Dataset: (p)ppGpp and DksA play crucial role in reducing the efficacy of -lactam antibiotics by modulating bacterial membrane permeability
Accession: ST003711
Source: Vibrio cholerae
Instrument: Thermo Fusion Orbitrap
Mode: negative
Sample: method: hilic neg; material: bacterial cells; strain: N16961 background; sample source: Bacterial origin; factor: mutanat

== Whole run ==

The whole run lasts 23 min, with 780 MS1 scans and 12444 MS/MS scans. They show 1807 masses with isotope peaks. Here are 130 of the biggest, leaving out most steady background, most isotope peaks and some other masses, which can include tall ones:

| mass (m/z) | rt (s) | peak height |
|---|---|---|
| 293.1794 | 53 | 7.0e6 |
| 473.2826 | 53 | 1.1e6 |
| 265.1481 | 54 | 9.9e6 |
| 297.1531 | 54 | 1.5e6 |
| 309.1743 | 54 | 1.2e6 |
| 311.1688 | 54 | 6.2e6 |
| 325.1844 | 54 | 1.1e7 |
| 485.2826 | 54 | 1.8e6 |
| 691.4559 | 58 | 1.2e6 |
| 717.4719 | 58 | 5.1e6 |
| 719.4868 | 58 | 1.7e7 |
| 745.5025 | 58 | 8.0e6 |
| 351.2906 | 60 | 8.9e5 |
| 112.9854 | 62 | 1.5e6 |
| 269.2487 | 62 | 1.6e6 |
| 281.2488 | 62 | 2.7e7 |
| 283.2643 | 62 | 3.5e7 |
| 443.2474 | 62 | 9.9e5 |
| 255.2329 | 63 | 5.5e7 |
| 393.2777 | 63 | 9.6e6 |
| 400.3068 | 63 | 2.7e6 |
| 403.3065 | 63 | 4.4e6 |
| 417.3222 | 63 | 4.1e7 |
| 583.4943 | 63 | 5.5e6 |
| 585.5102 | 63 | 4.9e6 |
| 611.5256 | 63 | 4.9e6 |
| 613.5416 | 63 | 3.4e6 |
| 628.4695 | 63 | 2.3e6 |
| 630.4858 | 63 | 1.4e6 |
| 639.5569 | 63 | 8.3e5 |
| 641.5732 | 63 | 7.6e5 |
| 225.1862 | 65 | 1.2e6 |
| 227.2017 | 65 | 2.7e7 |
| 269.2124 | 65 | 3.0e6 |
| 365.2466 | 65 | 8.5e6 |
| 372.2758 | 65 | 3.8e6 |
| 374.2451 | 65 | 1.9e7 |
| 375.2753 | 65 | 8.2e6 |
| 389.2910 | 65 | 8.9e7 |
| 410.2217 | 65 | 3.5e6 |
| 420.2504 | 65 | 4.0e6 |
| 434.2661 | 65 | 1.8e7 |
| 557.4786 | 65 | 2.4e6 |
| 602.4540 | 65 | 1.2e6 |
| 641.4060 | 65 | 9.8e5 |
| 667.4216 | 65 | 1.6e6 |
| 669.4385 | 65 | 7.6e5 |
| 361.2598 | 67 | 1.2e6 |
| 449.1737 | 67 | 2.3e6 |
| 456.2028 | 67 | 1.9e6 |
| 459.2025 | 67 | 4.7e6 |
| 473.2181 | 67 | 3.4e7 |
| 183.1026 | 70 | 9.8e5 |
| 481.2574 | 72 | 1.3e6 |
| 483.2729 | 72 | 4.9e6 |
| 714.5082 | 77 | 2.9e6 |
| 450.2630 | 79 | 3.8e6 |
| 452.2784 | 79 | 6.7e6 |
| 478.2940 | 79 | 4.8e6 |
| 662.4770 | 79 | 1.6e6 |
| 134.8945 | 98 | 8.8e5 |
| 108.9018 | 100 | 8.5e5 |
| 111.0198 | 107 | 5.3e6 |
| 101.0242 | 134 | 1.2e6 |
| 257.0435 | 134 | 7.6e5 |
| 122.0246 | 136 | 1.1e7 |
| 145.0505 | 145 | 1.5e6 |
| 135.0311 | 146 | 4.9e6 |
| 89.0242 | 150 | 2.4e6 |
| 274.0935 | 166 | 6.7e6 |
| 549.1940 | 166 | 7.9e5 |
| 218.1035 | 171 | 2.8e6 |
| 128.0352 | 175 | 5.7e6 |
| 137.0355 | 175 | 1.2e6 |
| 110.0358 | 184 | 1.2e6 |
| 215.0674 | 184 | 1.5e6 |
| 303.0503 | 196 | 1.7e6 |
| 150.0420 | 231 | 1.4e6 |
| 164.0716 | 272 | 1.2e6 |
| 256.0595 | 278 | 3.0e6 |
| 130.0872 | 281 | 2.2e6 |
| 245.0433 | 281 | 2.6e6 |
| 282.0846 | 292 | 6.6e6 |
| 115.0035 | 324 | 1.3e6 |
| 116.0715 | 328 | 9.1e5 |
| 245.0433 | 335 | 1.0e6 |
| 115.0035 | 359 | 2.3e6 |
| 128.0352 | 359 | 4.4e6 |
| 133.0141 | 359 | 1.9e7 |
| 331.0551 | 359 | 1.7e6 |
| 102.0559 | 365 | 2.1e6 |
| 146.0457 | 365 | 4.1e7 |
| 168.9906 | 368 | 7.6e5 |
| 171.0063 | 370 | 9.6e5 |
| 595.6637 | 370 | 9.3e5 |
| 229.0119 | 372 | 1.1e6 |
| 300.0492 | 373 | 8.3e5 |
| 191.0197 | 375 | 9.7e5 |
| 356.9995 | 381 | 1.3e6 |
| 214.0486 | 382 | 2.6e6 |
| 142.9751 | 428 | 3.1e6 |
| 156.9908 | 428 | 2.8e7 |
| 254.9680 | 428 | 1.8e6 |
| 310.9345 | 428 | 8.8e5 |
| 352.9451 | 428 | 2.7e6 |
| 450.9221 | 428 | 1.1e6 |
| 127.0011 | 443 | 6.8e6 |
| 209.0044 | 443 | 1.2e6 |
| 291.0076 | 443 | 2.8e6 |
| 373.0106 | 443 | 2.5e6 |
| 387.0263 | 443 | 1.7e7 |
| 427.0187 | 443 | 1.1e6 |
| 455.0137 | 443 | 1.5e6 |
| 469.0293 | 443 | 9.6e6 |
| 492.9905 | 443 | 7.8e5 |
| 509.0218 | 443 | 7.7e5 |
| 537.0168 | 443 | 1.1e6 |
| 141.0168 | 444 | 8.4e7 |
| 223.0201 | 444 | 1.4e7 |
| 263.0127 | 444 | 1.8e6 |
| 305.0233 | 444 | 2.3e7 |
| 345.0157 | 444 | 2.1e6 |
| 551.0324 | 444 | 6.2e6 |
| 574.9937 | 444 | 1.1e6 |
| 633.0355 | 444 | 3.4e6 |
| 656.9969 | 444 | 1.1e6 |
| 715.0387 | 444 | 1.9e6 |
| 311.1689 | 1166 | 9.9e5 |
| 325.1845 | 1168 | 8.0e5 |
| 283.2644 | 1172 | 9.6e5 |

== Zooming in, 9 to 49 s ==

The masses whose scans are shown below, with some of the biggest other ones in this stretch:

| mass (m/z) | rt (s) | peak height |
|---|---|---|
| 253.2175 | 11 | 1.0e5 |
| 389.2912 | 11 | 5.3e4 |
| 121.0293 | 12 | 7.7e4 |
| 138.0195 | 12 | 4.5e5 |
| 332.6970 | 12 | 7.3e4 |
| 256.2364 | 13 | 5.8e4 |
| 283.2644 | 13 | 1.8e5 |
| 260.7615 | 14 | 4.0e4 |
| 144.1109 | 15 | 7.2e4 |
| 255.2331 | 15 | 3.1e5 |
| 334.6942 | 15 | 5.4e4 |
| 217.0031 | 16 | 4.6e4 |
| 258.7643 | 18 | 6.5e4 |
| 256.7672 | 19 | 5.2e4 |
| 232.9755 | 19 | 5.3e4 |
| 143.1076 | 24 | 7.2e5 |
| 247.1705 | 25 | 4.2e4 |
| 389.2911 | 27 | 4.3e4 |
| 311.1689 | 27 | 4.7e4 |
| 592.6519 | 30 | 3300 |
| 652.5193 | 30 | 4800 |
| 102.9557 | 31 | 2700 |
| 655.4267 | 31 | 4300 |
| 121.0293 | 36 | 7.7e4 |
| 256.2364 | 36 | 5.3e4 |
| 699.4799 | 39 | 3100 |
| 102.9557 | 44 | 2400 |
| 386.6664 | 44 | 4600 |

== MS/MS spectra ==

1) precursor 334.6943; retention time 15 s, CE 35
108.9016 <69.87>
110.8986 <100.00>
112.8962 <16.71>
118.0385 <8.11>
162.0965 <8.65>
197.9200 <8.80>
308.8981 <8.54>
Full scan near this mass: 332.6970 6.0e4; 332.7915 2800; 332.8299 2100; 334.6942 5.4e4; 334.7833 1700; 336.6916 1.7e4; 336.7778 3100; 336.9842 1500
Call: Likely inorganic or metal-containing ion. Confidence 0.80.

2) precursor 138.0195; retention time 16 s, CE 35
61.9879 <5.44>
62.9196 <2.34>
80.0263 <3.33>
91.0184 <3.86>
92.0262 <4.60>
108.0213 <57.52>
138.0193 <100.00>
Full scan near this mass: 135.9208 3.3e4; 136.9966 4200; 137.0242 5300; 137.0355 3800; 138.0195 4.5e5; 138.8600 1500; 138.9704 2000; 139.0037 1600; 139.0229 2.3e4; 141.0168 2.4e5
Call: Likely formula C6H5NO3 ([M-H]-, ion C6H4NO3-).

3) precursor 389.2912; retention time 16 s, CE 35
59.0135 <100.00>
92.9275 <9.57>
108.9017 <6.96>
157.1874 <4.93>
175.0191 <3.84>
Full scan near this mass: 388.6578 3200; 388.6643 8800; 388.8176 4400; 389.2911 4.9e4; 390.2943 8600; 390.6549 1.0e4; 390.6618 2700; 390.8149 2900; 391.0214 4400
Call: Tentative composition C21H41O6-. Confidence 0.80.

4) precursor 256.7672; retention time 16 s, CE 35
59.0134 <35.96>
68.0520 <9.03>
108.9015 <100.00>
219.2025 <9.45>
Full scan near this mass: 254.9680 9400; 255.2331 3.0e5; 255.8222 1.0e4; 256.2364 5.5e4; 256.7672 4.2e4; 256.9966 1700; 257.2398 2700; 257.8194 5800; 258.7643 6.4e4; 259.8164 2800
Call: Likely inorganic or metal-containing ion. This scan alone may not settle the call. Confidence 0.78. The spectrum may be mixed.

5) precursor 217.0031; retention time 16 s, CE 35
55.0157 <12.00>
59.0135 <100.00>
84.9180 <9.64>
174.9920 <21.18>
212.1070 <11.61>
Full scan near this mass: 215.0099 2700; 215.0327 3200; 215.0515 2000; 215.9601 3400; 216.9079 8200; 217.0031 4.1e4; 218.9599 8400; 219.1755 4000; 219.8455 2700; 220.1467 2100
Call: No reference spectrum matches. Candidate ion formulas, none certain: C4H11O6P2-, score 0.09. Precursor loses C2H2O to 174.9920.

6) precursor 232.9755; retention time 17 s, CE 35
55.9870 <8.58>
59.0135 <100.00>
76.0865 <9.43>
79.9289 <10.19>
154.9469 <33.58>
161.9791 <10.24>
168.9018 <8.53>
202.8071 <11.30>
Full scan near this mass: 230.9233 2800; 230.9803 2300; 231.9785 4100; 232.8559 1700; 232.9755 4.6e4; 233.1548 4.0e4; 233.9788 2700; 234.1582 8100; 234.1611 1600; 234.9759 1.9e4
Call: Likely inorganic or metal-containing ion. Confidence 0.65.

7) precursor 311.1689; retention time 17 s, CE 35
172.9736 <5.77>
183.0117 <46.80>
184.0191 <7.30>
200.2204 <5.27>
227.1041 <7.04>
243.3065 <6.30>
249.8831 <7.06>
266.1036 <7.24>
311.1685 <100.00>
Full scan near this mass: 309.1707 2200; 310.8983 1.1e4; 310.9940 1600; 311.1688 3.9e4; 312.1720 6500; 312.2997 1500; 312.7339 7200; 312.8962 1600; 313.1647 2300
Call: Tentative composition C17H27O3S-. Confidence 0.52.
Ranked candidates for C17H28O3S [M-H]-: 4-undecylbenzenesulfonic acid, CCCCCCCCCCCc1ccc(S(=O)(=O)O)cc1 (22%); 4-undecan-3-ylbenzenesulfonic acid, CCCCCCCCC(CC)c1ccc(S(=O)(=O)O)cc1 (5%); C11-LAS, CCCCCCC(CCCC)c1ccc(S(=O)(=O)O)cc1 (4%); other (69%)

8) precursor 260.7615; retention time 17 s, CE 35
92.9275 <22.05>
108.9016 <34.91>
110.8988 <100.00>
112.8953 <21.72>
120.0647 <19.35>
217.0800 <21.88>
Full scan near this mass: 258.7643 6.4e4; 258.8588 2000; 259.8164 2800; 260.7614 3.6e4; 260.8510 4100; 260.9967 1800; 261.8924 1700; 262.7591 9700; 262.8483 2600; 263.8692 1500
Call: Likely inorganic or metal-containing ion. This scan alone may not settle the call. Confidence 0.78.

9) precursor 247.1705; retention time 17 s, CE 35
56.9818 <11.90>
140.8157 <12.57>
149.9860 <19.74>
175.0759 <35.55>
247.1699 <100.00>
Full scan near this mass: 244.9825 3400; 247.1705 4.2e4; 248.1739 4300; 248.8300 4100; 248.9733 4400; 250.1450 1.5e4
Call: Tentative composition C16H23O2-.

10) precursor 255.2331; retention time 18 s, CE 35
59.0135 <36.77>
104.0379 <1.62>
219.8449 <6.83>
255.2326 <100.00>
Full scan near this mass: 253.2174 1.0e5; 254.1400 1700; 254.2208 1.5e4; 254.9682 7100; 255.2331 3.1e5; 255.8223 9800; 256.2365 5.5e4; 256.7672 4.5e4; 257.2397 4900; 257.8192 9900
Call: Likely formula C16H32O2 ([M-H]-, ion C16H31O2-). Confidence 0.74.
Ranked candidates for C16H32O2 [M-H]-: tetradecan-2-yl acetate, CCCCCCCCCCCCC(C)OC(C)=O (9%); Tetradecyl acetate, CCCCCCCCCCCCCCOC(C)=O (7%); tetradecan-6-yl acetate, CCCCCCCCC(CCCCC)OC(C)=O (7%); tetradecan-7-yl acetate, CCCCCCCC(CCCCCC)OC(C)=O (6%); other (71%)

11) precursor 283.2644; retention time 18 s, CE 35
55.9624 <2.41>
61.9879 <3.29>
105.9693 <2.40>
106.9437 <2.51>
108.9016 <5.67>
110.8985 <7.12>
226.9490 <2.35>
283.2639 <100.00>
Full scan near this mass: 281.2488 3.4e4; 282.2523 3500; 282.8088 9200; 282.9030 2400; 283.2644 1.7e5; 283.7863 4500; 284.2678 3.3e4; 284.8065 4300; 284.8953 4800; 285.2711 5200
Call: Tentative composition C18H35O2-.

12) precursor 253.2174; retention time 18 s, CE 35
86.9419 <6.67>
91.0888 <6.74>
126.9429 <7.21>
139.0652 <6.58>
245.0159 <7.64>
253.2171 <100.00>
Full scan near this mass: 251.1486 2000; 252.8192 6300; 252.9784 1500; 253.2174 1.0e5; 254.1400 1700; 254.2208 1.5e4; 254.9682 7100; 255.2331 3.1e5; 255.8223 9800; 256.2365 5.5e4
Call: Tentative composition C16H29O2-.

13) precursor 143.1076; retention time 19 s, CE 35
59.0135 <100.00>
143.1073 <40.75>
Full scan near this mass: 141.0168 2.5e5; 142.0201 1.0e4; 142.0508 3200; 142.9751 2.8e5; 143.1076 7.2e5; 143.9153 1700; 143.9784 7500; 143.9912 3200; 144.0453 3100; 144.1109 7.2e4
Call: Likely formula C8H16O2 ([M-H]-, ion C8H15O2-). Confidence 0.88.
Ranked candidates for C8H16O2 [M-H]-: Hexyl acetate, CCCCCCOC(C)=O (25%); other (75%)

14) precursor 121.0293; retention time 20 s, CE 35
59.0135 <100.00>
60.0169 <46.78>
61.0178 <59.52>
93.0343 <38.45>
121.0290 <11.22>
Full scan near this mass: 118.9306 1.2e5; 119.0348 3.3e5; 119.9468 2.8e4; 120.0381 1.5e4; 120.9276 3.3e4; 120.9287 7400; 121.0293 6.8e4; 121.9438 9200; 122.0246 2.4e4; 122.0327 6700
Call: Likely formula C7H6O2 ([M-H]-, ion C7H5O2-).

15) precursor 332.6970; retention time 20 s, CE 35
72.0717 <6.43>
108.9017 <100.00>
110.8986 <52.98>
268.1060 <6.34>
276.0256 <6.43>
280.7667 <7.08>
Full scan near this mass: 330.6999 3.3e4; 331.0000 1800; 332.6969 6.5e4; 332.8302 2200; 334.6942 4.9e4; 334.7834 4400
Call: Likely inorganic or metal-containing ion. Confidence 0.65.

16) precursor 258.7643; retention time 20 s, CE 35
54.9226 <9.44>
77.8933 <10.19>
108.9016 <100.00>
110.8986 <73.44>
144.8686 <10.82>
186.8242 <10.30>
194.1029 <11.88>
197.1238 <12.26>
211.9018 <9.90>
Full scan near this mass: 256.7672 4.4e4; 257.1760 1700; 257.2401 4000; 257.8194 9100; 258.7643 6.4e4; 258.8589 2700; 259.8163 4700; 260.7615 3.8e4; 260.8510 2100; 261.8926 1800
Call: Likely inorganic or metal-containing ion. Confidence 0.65.

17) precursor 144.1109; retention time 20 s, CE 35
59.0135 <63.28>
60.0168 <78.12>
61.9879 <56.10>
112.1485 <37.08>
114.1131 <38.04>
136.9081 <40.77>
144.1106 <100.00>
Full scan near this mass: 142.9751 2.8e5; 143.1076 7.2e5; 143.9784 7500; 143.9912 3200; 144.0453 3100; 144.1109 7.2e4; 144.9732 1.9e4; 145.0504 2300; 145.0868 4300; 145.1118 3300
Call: The ion is C8H15O2-. What was isolated is the M+1 isotope of that ion.

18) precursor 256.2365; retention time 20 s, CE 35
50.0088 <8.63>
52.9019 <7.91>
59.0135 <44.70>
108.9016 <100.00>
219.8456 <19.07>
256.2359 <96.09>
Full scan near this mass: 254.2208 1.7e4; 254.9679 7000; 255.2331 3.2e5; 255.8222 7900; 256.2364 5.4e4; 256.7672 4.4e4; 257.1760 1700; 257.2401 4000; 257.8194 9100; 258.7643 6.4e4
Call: The ion is C16H31O2-. What was isolated is the M+1 isotope of that ion.

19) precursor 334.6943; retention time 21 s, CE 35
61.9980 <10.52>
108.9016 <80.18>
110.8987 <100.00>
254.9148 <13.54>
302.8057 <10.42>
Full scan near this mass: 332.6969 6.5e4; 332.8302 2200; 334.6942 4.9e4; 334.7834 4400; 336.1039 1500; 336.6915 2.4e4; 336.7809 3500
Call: Likely inorganic or metal-containing ion. Confidence 0.65.

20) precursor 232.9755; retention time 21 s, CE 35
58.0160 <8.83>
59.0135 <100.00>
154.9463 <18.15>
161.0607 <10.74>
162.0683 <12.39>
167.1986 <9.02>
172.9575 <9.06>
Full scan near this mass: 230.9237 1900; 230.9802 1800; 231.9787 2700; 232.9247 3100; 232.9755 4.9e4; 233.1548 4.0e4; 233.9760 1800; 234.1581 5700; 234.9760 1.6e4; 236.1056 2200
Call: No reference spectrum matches. Candidate ion formulas, none certain: C7H5O7S-, score 0.32.

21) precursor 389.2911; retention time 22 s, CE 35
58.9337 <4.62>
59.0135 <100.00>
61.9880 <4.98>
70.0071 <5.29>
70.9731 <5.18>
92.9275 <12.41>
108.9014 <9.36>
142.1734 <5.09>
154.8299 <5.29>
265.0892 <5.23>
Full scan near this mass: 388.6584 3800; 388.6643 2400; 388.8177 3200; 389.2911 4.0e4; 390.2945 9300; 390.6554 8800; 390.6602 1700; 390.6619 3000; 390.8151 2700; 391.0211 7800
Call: Tentative composition C21H41O6-. This scan alone may not settle the call. Confidence 0.86.

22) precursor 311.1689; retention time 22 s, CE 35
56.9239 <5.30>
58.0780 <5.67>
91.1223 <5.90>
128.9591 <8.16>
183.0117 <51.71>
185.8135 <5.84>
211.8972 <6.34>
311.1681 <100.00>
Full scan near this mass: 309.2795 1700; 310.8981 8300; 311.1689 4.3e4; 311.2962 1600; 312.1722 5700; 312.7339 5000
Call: Tentatively C11-LAS, CCCCCCC(CCCC)c1ccc(S(=O)(=O)O)cc1 or a related isomer (C17H28O3S, [M-H]-). Confidence 0.57.
Ranked candidates for C17H28O3S [M-H]-: C11-LAS, CCCCCCC(CCCC)c1ccc(S(=O)(=O)O)cc1 (23%); 4-undecan-3-ylbenzenesulfonic acid, CCCCCCCCC(CC)c1ccc(S(=O)(=O)O)cc1 (10%); 4-undecylbenzenesulfonic acid, CCCCCCCCCCCc1ccc(S(=O)(=O)O)cc1 (4%); other (63%)

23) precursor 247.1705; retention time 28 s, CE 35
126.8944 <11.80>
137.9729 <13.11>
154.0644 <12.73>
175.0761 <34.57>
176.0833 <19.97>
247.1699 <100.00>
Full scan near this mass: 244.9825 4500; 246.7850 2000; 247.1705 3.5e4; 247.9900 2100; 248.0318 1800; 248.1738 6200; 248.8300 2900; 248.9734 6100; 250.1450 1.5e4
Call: The ion is C16H23O2-. Confidence 0.99.
Ranked candidates for C16H24O2 [M-H]-: 2,5-bis(2-methylbutan-2-yl)cyclohexa-2,5-diene-1,4-dione, CCC(C)(C)C1=CC(=O)C(C(C)(C)CC)=CC1=O (9%); Cc1cc(C(C)(C)CC(C)(C)C)cc(C=O)c1O (5%); other (86%)

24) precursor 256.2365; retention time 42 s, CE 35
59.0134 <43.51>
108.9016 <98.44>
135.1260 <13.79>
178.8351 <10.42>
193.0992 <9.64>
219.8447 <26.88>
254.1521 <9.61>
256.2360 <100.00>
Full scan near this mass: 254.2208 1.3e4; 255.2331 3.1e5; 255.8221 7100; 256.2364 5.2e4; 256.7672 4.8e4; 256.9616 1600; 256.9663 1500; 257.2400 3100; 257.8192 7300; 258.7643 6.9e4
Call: The ion is C16H31O2-. What was isolated is the M+1 isotope of that ion. The spectrum may be mixed.

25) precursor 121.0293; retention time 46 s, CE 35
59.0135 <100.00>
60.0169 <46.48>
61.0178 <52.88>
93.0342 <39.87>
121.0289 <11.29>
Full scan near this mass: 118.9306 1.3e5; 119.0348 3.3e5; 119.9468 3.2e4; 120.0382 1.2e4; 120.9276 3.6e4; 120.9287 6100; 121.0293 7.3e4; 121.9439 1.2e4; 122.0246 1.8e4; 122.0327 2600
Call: Likely formula C7H6O2 ([M-H]-, ion C7H5O2-).

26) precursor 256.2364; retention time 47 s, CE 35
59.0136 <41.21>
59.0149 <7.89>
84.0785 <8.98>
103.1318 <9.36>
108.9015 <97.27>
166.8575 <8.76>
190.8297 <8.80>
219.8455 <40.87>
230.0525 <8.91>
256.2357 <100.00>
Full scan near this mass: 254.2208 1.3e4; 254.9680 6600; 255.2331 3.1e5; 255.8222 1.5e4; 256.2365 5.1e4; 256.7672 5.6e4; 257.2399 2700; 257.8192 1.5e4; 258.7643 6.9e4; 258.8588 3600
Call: The ion is C16H31O2-. What was isolated is the M+1 isotope of that ion. The spectrum may be mixed.

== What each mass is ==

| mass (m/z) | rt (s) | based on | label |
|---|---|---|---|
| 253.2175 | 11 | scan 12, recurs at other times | tentatively C16H29O2- (perhaps background, or a peak's tail) |
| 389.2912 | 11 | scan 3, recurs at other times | tentatively C21H41O6- (perhaps background, or a peak's tail) |
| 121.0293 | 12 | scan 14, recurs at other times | probably C7H6O2 [M-H]- (perhaps background, or a peak's tail) |
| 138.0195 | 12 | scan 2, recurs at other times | probably C6H5NO3 [M-H]- (perhaps background, or a peak's tail) |
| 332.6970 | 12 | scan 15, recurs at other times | probably an inorganic or metal-containing ion (perhaps background, or a peak's tail) |
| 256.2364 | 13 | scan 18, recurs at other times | perhaps an isotope peak of C16H31O2- (perhaps background, or a peak's tail) |
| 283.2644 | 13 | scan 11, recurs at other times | tentatively C18H35O2- (perhaps background, or a peak's tail) |
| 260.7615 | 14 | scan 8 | probably an inorganic or metal-containing ion |
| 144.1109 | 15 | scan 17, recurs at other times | perhaps an isotope peak of C8H15O2- (perhaps background, or a peak's tail) |
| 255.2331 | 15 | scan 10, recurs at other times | probably C16H32O2 [M-H]- (perhaps background, or a peak's tail) |
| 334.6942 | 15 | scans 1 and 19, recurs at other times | probably an inorganic or metal-containing ion (perhaps background, or a peak's tail) |
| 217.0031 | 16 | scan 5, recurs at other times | unknown (perhaps background, or a peak's tail) |
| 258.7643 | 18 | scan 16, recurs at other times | probably an inorganic or metal-containing ion (perhaps background, or a peak's tail) |
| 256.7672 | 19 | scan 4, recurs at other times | probably an inorganic or metal-containing ion (perhaps background, or a peak's tail) |
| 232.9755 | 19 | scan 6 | probably an inorganic or metal-containing ion |
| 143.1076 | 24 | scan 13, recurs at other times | probably C8H16O2 [M-H]- (perhaps background, or a peak's tail) |
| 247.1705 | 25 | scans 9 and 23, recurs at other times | tentatively C16H23O2- (perhaps background, or a peak's tail) |
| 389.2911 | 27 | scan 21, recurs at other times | tentatively C21H41O6- (perhaps background, or a peak's tail) |
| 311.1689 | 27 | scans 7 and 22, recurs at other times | tentatively C11-LAS or an isomer, C17H28O3S [M-H]-, usually a lab contaminant (perhaps background, or a peak's tail) |
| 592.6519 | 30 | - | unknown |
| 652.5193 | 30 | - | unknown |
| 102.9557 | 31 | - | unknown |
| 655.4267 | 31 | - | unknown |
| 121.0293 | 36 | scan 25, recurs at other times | probably C7H6O2 [M-H]- (perhaps background, or a peak's tail) |
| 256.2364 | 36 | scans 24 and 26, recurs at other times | perhaps an isotope peak of C16H31O2- (perhaps background, or a peak's tail) |
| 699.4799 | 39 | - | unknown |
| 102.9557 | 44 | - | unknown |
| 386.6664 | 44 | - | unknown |